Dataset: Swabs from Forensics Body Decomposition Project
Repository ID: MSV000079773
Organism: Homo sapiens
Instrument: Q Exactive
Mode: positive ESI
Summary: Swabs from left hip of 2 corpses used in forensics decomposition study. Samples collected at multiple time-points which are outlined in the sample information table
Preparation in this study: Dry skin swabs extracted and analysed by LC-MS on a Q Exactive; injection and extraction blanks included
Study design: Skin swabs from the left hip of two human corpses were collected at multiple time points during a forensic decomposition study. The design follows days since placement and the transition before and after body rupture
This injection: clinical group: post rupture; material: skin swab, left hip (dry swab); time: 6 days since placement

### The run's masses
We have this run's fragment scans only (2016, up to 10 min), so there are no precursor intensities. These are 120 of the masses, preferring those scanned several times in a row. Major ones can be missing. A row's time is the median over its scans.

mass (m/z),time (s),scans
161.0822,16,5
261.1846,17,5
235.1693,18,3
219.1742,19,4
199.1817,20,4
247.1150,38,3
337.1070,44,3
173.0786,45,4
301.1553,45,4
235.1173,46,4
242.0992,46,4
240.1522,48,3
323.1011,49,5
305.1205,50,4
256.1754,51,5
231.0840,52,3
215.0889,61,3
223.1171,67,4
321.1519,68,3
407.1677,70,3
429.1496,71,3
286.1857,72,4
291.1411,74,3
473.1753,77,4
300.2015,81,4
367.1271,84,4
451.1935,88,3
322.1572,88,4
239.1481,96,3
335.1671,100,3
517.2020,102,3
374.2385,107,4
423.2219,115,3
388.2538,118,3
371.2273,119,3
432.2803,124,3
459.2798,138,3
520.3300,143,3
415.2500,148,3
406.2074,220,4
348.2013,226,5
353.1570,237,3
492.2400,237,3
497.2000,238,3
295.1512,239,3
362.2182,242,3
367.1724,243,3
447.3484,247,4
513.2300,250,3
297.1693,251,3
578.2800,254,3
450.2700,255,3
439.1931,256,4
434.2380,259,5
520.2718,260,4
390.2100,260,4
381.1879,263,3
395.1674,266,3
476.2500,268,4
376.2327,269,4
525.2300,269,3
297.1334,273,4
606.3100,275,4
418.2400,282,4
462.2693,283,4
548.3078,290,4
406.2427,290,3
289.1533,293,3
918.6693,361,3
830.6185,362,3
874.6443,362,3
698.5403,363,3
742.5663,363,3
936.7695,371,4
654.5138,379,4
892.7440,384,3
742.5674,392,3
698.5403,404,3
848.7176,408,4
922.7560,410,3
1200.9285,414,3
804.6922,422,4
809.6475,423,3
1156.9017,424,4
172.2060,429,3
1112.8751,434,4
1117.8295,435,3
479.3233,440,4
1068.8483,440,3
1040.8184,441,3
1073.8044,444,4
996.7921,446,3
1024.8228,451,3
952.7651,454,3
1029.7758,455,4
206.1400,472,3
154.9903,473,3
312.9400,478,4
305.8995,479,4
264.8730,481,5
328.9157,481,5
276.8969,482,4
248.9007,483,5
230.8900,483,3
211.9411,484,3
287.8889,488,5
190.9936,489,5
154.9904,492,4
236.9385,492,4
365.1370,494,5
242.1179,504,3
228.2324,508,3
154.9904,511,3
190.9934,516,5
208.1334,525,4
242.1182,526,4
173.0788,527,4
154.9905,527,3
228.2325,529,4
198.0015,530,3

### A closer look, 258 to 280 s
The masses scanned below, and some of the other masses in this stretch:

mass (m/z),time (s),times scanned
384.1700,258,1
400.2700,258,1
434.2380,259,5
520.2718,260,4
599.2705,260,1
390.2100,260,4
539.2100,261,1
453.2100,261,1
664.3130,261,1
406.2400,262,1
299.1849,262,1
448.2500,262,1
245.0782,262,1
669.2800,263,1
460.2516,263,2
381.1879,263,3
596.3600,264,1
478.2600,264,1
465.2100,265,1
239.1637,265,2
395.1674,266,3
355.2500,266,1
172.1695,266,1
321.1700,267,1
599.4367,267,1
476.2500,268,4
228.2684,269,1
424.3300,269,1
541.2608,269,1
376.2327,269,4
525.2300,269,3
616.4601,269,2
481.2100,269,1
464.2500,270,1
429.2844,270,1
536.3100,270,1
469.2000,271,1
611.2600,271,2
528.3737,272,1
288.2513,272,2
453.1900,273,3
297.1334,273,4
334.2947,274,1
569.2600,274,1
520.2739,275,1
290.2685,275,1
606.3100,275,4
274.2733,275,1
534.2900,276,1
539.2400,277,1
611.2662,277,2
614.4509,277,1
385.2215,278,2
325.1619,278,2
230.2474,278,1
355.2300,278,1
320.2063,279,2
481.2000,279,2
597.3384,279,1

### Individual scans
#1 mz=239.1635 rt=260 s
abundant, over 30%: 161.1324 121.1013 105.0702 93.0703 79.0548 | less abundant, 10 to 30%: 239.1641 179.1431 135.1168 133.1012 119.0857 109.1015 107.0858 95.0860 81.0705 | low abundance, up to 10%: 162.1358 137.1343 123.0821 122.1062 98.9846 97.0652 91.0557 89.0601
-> Likely formula C14H22O3 ([M+H]+, ion C14H23O3+). Confidence 0.87.
Peaks:
- m/z 239.1641 C14H23O3+ (precursor)
- m/z 179.1431 C12H19O+ loss of C2H4O2
- m/z 161.1324 C12H17+ loss of C2H6O3
- m/z 135.1168 C10H15+
- m/z 121.1013 C9H13+
- m/z 119.0857 C9H11+
- m/z 109.1015 C8H13+
- m/z 107.0858 C8H11+
- m/z 105.0702 C8H9+
- m/z 97.0652 C6H9O+
- m/z 95.0860 C7H11+
- m/z 93.0703 C7H9+
- m/z 91.0557 C7H7+
- m/z 81.0705 C6H9+
- m/z 79.0548 C6H7+

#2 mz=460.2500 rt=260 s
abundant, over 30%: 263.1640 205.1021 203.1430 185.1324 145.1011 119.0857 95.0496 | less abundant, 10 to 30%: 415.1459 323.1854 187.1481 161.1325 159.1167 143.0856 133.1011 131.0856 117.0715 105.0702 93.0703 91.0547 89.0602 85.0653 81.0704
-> Likely formula C22H34O9 ([M+NH4]+, ion C22H38NO9+). Confidence 0.94.
Peaks:
- m/z 323.1854 C18H27O5+
- m/z 263.1640 C16H23O3+
- m/z 205.1021 C16H13+
- m/z 203.1430 C14H19O+
- m/z 187.1481 C14H19+
- m/z 185.1324 C14H17+
- m/z 161.1325 C12H17+
- m/z 159.1167 C12H15+
- m/z 145.1011 C11H13+
- m/z 143.0856 C11H11+
- m/z 131.0856 C10H11+
- m/z 119.0857 C9H11+
- m/z 105.0702 C8H9+
- m/z 95.0496 C6H7O+
- m/z 93.0703 C7H9+
- m/z 91.0547 C7H7+
- m/z 89.0602 C4H9O2+
- m/z 85.0653 C5H9O+
- m/z 81.0704 C6H9+

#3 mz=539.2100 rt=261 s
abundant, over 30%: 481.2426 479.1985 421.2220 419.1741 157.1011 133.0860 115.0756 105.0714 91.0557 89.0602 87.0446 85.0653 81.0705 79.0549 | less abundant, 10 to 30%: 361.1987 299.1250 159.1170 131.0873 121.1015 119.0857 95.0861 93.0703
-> Fragments with one fitting formula: 159.1170 C12H15+, 121.1015 C9H13+, 119.0857 C9H11+, 105.0714 C8H9+, 95.0861 C7H11+, 93.0703 C7H9+, 91.0557 C7H7+, 89.0602 C4H9O2+, 87.0446 C4H7O2+, 81.0705 C6H9+, 79.0549 C6H7+. Commonly read as 91.0557 (benzyl or tropylium), 89.0602 (polyethylene glycol unit), though other structures fit.

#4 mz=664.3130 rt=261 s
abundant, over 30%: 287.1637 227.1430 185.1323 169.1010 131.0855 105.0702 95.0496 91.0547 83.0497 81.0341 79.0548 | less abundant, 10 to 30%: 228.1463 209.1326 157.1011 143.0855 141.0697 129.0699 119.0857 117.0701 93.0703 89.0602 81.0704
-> Likely formula C30H46O15 ([M+NH4]+, ion C30H50NO15+). This scan alone may not settle the call. Confidence 0.76.
Peaks:
- m/z 287.1637 C18H23O3+
- m/z 227.1430 C16H19O+
- m/z 209.1326 C16H17+
- m/z 185.1323 C14H17+
- m/z 169.1010 C13H13+
- m/z 157.1011 C12H13+
- m/z 143.0855 C11H11+
- m/z 141.0697 C11H9+
- m/z 131.0855 C10H11+
- m/z 129.0699 C10H9+
- m/z 119.0857 C9H11+
- m/z 117.0701 C9H9+
- m/z 105.0702 C8H9+
- m/z 95.0496 C6H7O+
- m/z 93.0703 C7H9+
- m/z 91.0547 C7H7+
- m/z 89.0602 C4H9O2+
- m/z 83.0497 C5H7O+
- m/z 81.0704 C6H9+
- m/z 81.0341 C5H5O+
- m/z 79.0548 C6H7+

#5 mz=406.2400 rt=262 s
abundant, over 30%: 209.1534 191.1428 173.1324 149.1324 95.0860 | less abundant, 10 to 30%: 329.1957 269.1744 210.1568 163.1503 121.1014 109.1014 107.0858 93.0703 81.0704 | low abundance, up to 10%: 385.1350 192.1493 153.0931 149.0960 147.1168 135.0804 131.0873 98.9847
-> Fragments with one fitting formula: 149.1324 C11H17+, 147.1168 C11H15+, 121.1014 C9H13+, 109.1014 C8H13+, 107.0858 C8H11+, 95.0860 C7H11+, 93.0703 C7H9+, 81.0704 C6H9+.

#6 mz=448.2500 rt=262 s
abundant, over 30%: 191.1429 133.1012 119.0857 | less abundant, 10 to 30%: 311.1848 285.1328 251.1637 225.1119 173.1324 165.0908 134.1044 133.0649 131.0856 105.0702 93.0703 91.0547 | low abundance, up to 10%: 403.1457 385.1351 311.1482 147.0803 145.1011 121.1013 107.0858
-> Likely formula C21H34O9 ([M+NH4]+, ion C21H38NO9+). This scan alone may not settle the call. Confidence 0.81.
Peaks:
- m/z 311.1848 C17H27O5+
- m/z 285.1328 C14H21O6+
- m/z 251.1637 C15H23O3+
- m/z 225.1119 C12H17O4+
- m/z 191.1429 C13H19O+
- m/z 173.1324 C13H17+
- m/z 165.0908 C10H13O2+
- m/z 147.0803 C10H11O+
- m/z 145.1011 C11H13+
- m/z 133.0649 C9H9O+
- m/z 131.0856 C10H11+
- m/z 121.1013 C9H13+
- m/z 119.0857 C9H11+
- m/z 107.0858 C8H11+
- m/z 105.0702 C8H9+
- m/z 93.0703 C7H9+
- m/z 91.0547 C7H7+

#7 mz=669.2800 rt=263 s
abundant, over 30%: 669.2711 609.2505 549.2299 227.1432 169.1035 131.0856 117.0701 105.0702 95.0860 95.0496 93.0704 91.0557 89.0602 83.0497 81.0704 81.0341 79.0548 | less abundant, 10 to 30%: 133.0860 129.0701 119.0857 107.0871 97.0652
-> Fragments with one fitting formula: 131.0856 C10H11+, 129.0701 C10H9+, 119.0857 C9H11+, 117.0701 C9H9+, 105.0702 C8H9+, 95.0860 C7H11+, 93.0704 C7H9+, 91.0557 C7H7+, 89.0602 C4H9O2+, 81.0704 C6H9+, 79.0548 C6H7+. Commonly read as 91.0557 (benzyl or tropylium), 89.0602 (polyethylene glycol unit), though other structures fit.

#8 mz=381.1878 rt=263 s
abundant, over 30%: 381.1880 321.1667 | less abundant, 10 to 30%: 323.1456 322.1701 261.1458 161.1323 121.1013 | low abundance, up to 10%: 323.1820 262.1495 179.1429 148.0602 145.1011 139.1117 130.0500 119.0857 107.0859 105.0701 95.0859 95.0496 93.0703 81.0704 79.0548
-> Likely formula C18H30O7 ([M+Na]+, ion C18H30NaO7+). Confidence 0.94.
Peaks:
- m/z 381.1880 C18H30NaO7+ (precursor)
- m/z 323.1820 C16H28NaO5+ loss of C2H2O2
- m/z 323.1456 C15H24NaO6+ loss of C3H6O
- m/z 321.1667 C16H26NaO5+ loss of C2H4O2
- m/z 261.1458 C14H22NaO3+
- m/z 179.1429 C12H19O+
- m/z 161.1323 C12H17+
- m/z 145.1011 C11H13+
- m/z 139.1117 C9H15O+
- m/z 121.1013 C9H13+
- m/z 119.0857 C9H11+
- m/z 107.0859 C8H11+
- m/z 105.0701 C8H9+
- m/z 95.0859 C7H11+
- m/z 95.0496 C6H7O+
- m/z 93.0703 C7H9+
- m/z 81.0704 C6H9+
- m/z 79.0548 C6H7+

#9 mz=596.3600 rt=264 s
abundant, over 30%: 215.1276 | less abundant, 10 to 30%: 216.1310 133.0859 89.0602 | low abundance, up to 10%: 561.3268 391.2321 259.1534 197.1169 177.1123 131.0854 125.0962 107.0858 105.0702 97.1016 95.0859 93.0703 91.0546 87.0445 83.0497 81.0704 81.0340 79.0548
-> Likely formula C28H50O12 ([M+NH4]+, ion C28H54NO12+). Confidence 0.76.
Ranked candidates for C28H50O12 [M+NH4]+:
- O=C(O)CCCCCCCC(=O)OCCOCCOCCOCCOCCOC(=O)CCCCCCCC(=O)O (in silico) 0.10
- other 0.90
Peaks:
- m/z 561.3268 C28H49O11+ loss of H2O + NH3
- m/z 391.2321 C19H35O8+
- m/z 259.1534 C13H23O5+
- m/z 215.1276 C11H19O4+
- m/z 197.1169 C11H17O3+
- m/z 131.0854 C10H11+
- m/z 125.0962 C8H13O+
- m/z 107.0858 C8H11+
- m/z 105.0702 C8H9+
- m/z 97.1016 C7H13+
- m/z 95.0859 C7H11+
- m/z 93.0703 C7H9+
- m/z 91.0546 C7H7+
- m/z 89.0602 C4H9O2+
- m/z 87.0445 C4H7O2+
- m/z 83.0497 C5H7O+
- m/z 81.0704 C6H9+
- m/z 81.0340 C5H5O+
- m/z 79.0548 C6H7+

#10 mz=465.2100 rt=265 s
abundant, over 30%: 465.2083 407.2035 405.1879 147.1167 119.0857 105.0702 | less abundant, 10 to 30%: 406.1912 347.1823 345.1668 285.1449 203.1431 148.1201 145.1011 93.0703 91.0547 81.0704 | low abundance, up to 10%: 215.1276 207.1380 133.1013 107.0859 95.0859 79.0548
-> Comes out with scan 2, and the two masses fit one molecule, C22H34O9, as [M+NH4]+ there and [M+Na]+ here. The ion is then C22H34NaO9+.
Peaks:
- m/z 465.2083 C22H34NaO9+ (precursor)
- m/z 407.2035 C20H32NaO7+ loss of C2H2O2
- m/z 405.1879 C20H30NaO7+ loss of C2H4O2
- m/z 347.1823 C18H28NaO5+
- m/z 345.1668 C18H26NaO5+
- m/z 285.1449 C16H22NaO3+
- m/z 207.1380 C13H19O2+
- m/z 203.1431 C14H19O+
- m/z 147.1167 C11H15+
- m/z 145.1011 C11H13+
- m/z 119.0857 C9H11+
- m/z 107.0859 C8H11+
- m/z 105.0702 C8H9+
- m/z 95.0859 C7H11+
- m/z 93.0703 C7H9+
- m/z 91.0547 C7H7+
- m/z 81.0704 C6H9+
- m/z 79.0548 C6H7+

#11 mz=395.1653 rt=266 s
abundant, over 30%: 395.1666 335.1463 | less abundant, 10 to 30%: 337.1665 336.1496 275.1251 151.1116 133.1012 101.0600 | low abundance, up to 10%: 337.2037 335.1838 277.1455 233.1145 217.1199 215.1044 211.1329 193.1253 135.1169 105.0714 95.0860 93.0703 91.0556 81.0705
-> Likely formula C18H28O8 ([M+Na]+, ion C18H28NaO8+). Confidence 0.94. Class: Carboxylic acids and derivatives.
Peaks:
- m/z 395.1666 C18H28NaO8+ (precursor)
- m/z 337.1665 C18H25O6+
- m/z 335.1463 C16H24NaO6+ loss of C2H4O2
- m/z 277.1455 C16H21O4+
- m/z 275.1251 C14H20NaO4+
- m/z 233.1145 C12H18NaO3+
- m/z 217.1199 C12H18NaO2+
- m/z 215.1044 C12H16NaO2+
- m/z 211.1329 C12H19O3+
- m/z 151.1116 C10H15O+
- m/z 135.1169 C10H15+
- m/z 105.0714 C8H9+
- m/z 101.0600 C5H9O2+
- m/z 95.0860 C7H11+
- m/z 93.0703 C7H9+
- m/z 91.0556 C7H7+
- m/z 81.0705 C6H9+

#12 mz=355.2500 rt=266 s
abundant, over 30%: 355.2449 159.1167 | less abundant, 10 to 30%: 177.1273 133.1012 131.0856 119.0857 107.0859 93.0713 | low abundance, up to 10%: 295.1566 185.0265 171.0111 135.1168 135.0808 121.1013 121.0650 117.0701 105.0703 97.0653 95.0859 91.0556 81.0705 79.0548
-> Fragments with one fitting formula: 135.1168 C10H15+, 131.0856 C10H11+, 121.1013 C9H13+, 119.0857 C9H11+, 117.0701 C9H9+, 107.0859 C8H11+, 105.0703 C8H9+, 95.0859 C7H11+, 93.0713 C7H9+, 91.0556 C7H7+, 81.0705 C6H9+, 79.0548 C6H7+. Commonly read as 91.0556 (benzyl or tropylium), though other structures fit. Candidate ion formulas, none certain: C19H36N2O2P+ 0.31; C20H35O5+ 0.14.

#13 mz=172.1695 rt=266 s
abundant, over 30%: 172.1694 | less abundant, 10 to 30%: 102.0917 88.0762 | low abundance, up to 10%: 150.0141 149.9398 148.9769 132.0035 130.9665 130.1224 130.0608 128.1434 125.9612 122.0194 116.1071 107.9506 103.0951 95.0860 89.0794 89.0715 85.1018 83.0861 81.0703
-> Likely formula C10H21NO ([M+H]+, ion C10H22NO+). This scan alone may not settle the call. Confidence 0.81.
Ranked candidates for C10H21NO [M+H]+:
- Decanamide, CCCCCCCCCC(N)=O 0.13
- N,7-dimethyloctanamide, CNC(=O)CCCCCC(C)C 0.04
- other 0.83
Peaks:
- m/z 172.1694 C10H22NO+ (precursor)
- m/z 128.1434 C8H18N+ loss of C2H4O
- m/z 116.1071 C6H14NO+ loss of C4H8
- m/z 102.0917 C5H12NO+ loss of C5H10
- m/z 95.0860 C7H11+
- m/z 88.0762 C4H10NO+ loss of C6H12
- m/z 83.0861 C6H11+ loss of C4H11NO

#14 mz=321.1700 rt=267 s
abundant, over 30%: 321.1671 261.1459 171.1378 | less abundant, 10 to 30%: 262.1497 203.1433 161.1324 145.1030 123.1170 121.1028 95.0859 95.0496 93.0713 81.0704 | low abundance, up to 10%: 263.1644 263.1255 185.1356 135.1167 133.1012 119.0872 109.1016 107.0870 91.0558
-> Ion formula probably C16H26NaO5+. The call may need more than this one scan. Confidence 0.61.
Peaks:
- m/z 321.1671 C16H26NaO5+ (precursor)
- m/z 263.1255 C13H20NaO4+ loss of C3H6O
- m/z 261.1459 C14H22NaO3+ loss of C2H4O2
- m/z 203.1433 C14H19O+
- m/z 171.1378 C10H19O2+
- m/z 161.1324 C12H17+
- m/z 135.1167 C10H15+
- m/z 123.1170 C9H15+
- m/z 109.1016 C8H13+
- m/z 107.0870 C8H11+
- m/z 95.0859 C7H11+
- m/z 95.0496 C6H7O+
- m/z 93.0713 C7H9+
- m/z 81.0704 C6H9+

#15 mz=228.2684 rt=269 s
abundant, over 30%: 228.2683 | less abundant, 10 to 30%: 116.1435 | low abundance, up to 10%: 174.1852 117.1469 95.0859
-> Composition C15H34N+; not identified further. Confidence 1.00. Class: Organonitrogen compounds.
Peaks:
- m/z 228.2683 C15H34N+ (precursor)
- m/z 116.1435 C7H18N+

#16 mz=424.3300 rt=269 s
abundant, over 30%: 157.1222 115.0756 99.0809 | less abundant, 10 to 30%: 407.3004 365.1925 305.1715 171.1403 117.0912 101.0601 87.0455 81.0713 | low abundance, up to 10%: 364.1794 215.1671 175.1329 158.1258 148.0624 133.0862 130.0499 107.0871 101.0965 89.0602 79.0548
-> Likely formula C21H42O7 ([M+NH4]+, ion C21H46NO7+). Confidence 0.90.
Ranked candidates for C21H42O7 [M+NH4]+:
- C=CCOCC(C)OCC(C)OCC(C)OCC(C)OCC(C)OCC(C)O 0.17
- C=CCOCCCOCCCOCCCOCCCOCCCOCCCO (in silico) 0.04
- other 0.79
Peaks:
- m/z 407.3004 C21H43O7+ loss of NH3
- m/z 175.1329 C9H19O3+
- m/z 157.1222 C9H17O2+
- m/z 117.0912 C6H13O2+
- m/z 115.0756 C6H11O2+
- m/z 107.0871 C8H11+
- m/z 101.0965 C6H13O+
- m/z 101.0601 C5H9O2+
- m/z 99.0809 C6H11O+
- m/z 89.0602 C4H9O2+
- m/z 87.0455 C4H7O2+
- m/z 81.0713 C6H9+
- m/z 79.0548 C6H7+

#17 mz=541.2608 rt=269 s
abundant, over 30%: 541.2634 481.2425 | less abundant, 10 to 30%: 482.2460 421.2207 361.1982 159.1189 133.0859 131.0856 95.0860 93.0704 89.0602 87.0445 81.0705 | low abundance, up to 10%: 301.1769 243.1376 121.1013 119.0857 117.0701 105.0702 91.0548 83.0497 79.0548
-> Likely formula C25H42O11 ([M+Na]+, ion C25H42NaO11+). Another ion of the same compound would help confirm this. Confidence 0.74.
Peaks:
- m/z 541.2634 C25H42NaO11+ (precursor)
- m/z 481.2425 C23H38NaO9+ loss of C2H4O2
- m/z 361.1982 C19H30NaO5+
- m/z 301.1769 C17H26NaO3+
- m/z 131.0856 C10H11+
- m/z 121.1013 C9H13+
- m/z 119.0857 C9H11+
- m/z 117.0701 C9H9+
- m/z 105.0702 C8H9+
- m/z 95.0860 C7H11+
- m/z 93.0704 C7H9+
- m/z 91.0548 C7H7+
- m/z 89.0602 C4H9O2+
- m/z 87.0445 C4H7O2+
- m/z 83.0497 C5H7O+
- m/z 81.0705 C6H9+
- m/z 79.0548 C6H7+

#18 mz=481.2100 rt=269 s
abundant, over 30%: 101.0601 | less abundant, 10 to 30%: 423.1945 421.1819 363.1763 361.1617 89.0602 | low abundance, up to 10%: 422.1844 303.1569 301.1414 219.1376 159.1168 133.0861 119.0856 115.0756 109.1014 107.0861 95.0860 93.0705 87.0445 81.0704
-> Fragments with one fitting formula: 95.0860 C7H11+, 89.0602 C4H9O2+.

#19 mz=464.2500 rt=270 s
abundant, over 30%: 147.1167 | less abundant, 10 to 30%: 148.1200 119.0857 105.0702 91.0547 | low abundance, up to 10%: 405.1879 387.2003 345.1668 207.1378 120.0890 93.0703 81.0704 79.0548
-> Likely formula C21H34O10 ([M+NH4]+, ion C21H38NO10+). Confidence 0.93. Class: Carboxylic acids and derivatives.
Peaks:
- m/z 147.1167 C11H15+
- m/z 119.0857 C9H11+
- m/z 105.0702 C8H9+
- m/z 93.0703 C7H9+
- m/z 91.0547 C7H7+
- m/z 81.0704 C6H9+

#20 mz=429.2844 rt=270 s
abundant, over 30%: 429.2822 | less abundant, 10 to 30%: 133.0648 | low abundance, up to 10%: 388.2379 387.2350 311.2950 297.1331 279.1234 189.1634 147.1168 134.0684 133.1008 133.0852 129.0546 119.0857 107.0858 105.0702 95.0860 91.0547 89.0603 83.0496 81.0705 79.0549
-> Appears at about the same time as scan 16, and the two masses fit one molecule, C21H42O7, as [M+NH4]+ there and [M+Na]+ here. From this scan alone: Fragments with one fitting formula: 119.0857 C9H11+, 107.0858 C8H11+, 105.0702 C8H9+, 89.0603 C4H9O2+.

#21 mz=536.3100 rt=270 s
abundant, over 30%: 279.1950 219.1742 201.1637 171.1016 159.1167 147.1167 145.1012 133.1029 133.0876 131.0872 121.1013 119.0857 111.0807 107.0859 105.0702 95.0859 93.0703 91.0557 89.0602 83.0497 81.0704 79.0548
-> Likely formula C25H42O11 ([M+NH4]+, ion C25H46NO11+). Confidence 0.80.
Peaks:
- m/z 279.1950 C17H27O3+
- m/z 219.1742 C15H23O+
- m/z 201.1637 C15H21+
- m/z 171.1016 C9H15O3+
- m/z 159.1167 C12H15+
- m/z 147.1167 C11H15+
- m/z 145.1012 C11H13+
- m/z 121.1013 C9H13+
- m/z 119.0857 C9H11+
- m/z 111.0807 C7H11O+
- m/z 107.0859 C8H11+
- m/z 105.0702 C8H9+
- m/z 95.0859 C7H11+
- m/z 93.0703 C7H9+
- m/z 91.0557 C7H7+
- m/z 89.0602 C4H9O2+
- m/z 83.0497 C5H7O+
- m/z 81.0704 C6H9+
- m/z 79.0548 C6H7+

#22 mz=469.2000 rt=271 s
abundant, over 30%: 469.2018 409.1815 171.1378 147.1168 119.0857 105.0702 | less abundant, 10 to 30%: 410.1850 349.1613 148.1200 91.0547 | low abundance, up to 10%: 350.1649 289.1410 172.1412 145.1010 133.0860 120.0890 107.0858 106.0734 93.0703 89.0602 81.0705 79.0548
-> Neutral losses: C2H4O2 to 409.1815. Fragments with one fitting formula: 147.1168 C11H15+, 119.0857 C9H11+, 105.0702 C8H9+, 93.0703 C7H9+, 91.0547 C7H7+, 89.0602 C4H9O2+, 81.0705 C6H9+, 79.0548 C6H7+. Commonly read as 91.0547 (benzyl or tropylium), though other structures fit.

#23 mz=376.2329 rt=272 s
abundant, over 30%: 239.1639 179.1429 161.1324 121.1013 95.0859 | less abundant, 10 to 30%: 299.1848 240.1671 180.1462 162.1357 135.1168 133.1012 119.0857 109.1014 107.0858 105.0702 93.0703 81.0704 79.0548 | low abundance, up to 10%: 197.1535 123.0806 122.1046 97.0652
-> Likely formula C18H30O7 ([M+NH4]+, ion C18H34NO7+). Confidence 0.98.
Peaks:
- m/z 299.1848 C16H27O5+ loss of C2H7NO2
- m/z 239.1639 C14H23O3+
- m/z 197.1535 C12H21O2+
- m/z 179.1429 C12H19O+
- m/z 161.1324 C12H17+
- m/z 135.1168 C10H15+
- m/z 123.0806 C8H11O+
- m/z 121.1013 C9H13+
- m/z 119.0857 C9H11+
- m/z 109.1014 C8H13+
- m/z 107.0858 C8H11+
- m/z 105.0702 C8H9+
- m/z 97.0652 C6H9O+
- m/z 95.0859 C7H11+
- m/z 93.0703 C7H9+
- m/z 81.0704 C6H9+
- m/z 79.0548 C6H7+

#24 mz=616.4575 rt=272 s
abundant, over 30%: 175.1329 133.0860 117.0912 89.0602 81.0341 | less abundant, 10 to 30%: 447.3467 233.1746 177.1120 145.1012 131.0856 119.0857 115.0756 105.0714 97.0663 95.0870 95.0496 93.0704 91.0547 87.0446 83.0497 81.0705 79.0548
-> [M+NH4]+ of C30H62O11; probably PPG (10), CC(O)COC(C)COC(C)COC(C)COC(C)COC(C)COC(C)COC(C)COC(C)COC(C)CO or a near isomer. This scan alone may not settle the call. Confidence 0.72.
Ranked candidates for C30H62O11 [M+NH4]+:
- PPG (10), CC(O)COC(C)COC(C)COC(C)COC(C)COC(C)COC(C)COC(C)COC(C)COC(C)CO 0.34
- CC(O)COC(C)COC(C)COC(C)COC(C)COCC(C)OCC(C)OCC(C)OCC(C)OCC(C)O 0.07
- other 0.59
Peaks:
- m/z 233.1746 C12H25O4+
- m/z 175.1329 C9H19O3+
- m/z 145.1012 C11H13+
- m/z 131.0856 C10H11+
- m/z 119.0857 C9H11+
- m/z 117.0912 C6H13O2+
- m/z 115.0756 C6H11O2+
- m/z 105.0714 C8H9+
- m/z 97.0663 C6H9O+
- m/z 95.0870 C7H11+
- m/z 95.0496 C6H7O+
- m/z 93.0704 C7H9+
- m/z 91.0547 C7H7+
- m/z 89.0602 C4H9O2+
- m/z 87.0446 C4H7O2+
- m/z 83.0497 C5H7O+
- m/z 81.0705 C6H9+
- m/z 81.0341 C5H5O+
- m/z 79.0548 C6H7+

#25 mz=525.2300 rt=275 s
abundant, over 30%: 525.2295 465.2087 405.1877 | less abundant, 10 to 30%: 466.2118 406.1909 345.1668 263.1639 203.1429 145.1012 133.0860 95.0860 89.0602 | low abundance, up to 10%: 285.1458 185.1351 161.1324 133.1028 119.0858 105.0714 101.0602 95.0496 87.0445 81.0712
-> Ion formula probably C24H38NaO11+. Confidence 0.63.
Peaks:
- m/z 525.2295 C24H38NaO11+ (precursor)
- m/z 465.2087 C22H34NaO9+ loss of C2H4O2
- m/z 405.1877 C20H30NaO7+
- m/z 345.1668 C18H26NaO5+
- m/z 285.1458 C16H22NaO3+
- m/z 203.1429 C14H19O+
- m/z 161.1324 C12H17+
- m/z 145.1012 C11H13+
- m/z 119.0858 C9H11+
- m/z 105.0714 C8H9+
- m/z 101.0602 C5H9O2+
- m/z 95.0860 C7H11+
- m/z 95.0496 C6H7O+
- m/z 89.0602 C4H9O2+
- m/z 87.0445 C4H7O2+
- m/z 81.0712 C6H9+

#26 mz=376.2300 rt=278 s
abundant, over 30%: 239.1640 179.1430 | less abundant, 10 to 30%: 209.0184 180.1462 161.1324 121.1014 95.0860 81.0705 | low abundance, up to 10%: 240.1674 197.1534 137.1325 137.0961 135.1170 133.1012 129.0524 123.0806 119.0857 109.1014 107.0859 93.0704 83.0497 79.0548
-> Likely formula C18H30O7 ([M+NH4]+, ion C18H34NO7+). Confidence 0.97.
Peaks:
- m/z 239.1640 C14H23O3+
- m/z 197.1534 C12H21O2+
- m/z 179.1430 C12H19O+
- m/z 161.1324 C12H17+
- m/z 137.1325 C10H17+
- m/z 137.0961 C9H13O+
- m/z 135.1170 C10H15+
- m/z 123.0806 C8H11O+
- m/z 121.1014 C9H13+
- m/z 119.0857 C9H11+
- m/z 109.1014 C8H13+
- m/z 107.0859 C8H11+
- m/z 95.0860 C7H11+
- m/z 93.0704 C7H9+
- m/z 83.0497 C5H7O+
- m/z 81.0705 C6H9+
- m/z 79.0548 C6H7+

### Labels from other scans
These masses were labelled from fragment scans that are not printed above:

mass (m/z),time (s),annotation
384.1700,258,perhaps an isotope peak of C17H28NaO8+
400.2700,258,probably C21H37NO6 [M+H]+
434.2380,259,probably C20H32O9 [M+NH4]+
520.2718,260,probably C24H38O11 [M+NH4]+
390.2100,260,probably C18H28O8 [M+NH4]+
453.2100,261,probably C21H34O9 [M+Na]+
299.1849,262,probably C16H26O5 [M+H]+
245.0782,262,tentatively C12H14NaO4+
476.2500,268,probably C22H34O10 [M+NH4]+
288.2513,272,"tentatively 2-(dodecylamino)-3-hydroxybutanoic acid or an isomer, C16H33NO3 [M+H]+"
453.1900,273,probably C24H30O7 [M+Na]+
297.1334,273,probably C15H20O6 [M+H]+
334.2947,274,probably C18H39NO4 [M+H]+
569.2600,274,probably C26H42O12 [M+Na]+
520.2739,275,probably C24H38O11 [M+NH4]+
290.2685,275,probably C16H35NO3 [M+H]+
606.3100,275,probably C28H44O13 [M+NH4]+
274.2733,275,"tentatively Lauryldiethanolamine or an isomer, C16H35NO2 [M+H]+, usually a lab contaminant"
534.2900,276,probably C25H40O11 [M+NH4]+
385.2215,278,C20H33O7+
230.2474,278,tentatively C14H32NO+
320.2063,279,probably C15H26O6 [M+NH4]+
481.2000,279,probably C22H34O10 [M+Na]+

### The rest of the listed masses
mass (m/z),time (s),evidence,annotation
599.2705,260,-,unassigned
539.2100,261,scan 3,unassigned
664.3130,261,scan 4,probably C30H46O15 [M+NH4]+
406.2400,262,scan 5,unassigned
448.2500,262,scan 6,probably C21H34O9 [M+NH4]+
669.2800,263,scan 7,unassigned
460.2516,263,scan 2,probably C22H34O9 [M+NH4]+
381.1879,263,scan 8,probably C18H30O7 [M+Na]+
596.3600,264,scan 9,probably C28H50O12 [M+NH4]+
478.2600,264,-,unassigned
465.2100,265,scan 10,probably C22H34O9 [M+Na]+
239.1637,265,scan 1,probably C14H22O3 [M+H]+
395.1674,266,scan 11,probably C18H28O8 [M+Na]+
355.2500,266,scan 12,unassigned
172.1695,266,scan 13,probably C10H21NO [M+H]+
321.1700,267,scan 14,tentatively C16H26NaO5+
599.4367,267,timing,"probably [M+H]+ of the molecule that gives 616.4601 (likely PPG (10) or an isomer), usually a lab contaminant"
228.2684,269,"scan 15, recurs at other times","C15H34N+ (perhaps background, or a peak's tail)"
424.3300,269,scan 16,probably C21H42O7 [M+NH4]+
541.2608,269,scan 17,probably C25H42O11 [M+Na]+
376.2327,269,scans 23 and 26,probably C18H30O7 [M+NH4]+
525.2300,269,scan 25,tentatively C24H38NaO11+
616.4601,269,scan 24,"likely PPG (10) or an isomer, C30H62O11 [M+NH4]+, usually a lab contaminant"
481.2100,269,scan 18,unassigned
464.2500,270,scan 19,probably C21H34O10 [M+NH4]+
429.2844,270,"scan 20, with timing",probably [M+Na]+ of the molecule that gives 424.3300 (C21H42O7)
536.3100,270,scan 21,probably C25H42O11 [M+NH4]+
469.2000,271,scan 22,unassigned
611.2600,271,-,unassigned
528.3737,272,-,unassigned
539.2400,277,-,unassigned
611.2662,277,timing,probably [M+Na]+ of the molecule that gives 606.3100 (C28H44O13)
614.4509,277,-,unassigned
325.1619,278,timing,probably [M+Na]+ of the molecule that gives 320.2063 (C15H26O6)
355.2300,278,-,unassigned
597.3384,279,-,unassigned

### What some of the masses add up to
- At 269 s, 2 masses probably come from one molecule, C21H42O7: 424.3300 [M+NH4]+ and 429.2844 [M+Na]+.
- At 269 s, 2 masses probably come from one molecule, likely PPG (10) or an isomer (C30H62O11), usually a lab contaminant: 616.4601 [M+NH4]+ and 599.4367 [M+H]+.
- At 275 s, 2 masses probably come from one molecule, C28H44O13: 606.3100 [M+NH4]+ and 611.2662 [M+Na]+.
- At 279 s, 2 masses probably come from one molecule, C15H26O6: 320.2063 [M+NH4]+ and 325.1619 [M+Na]+.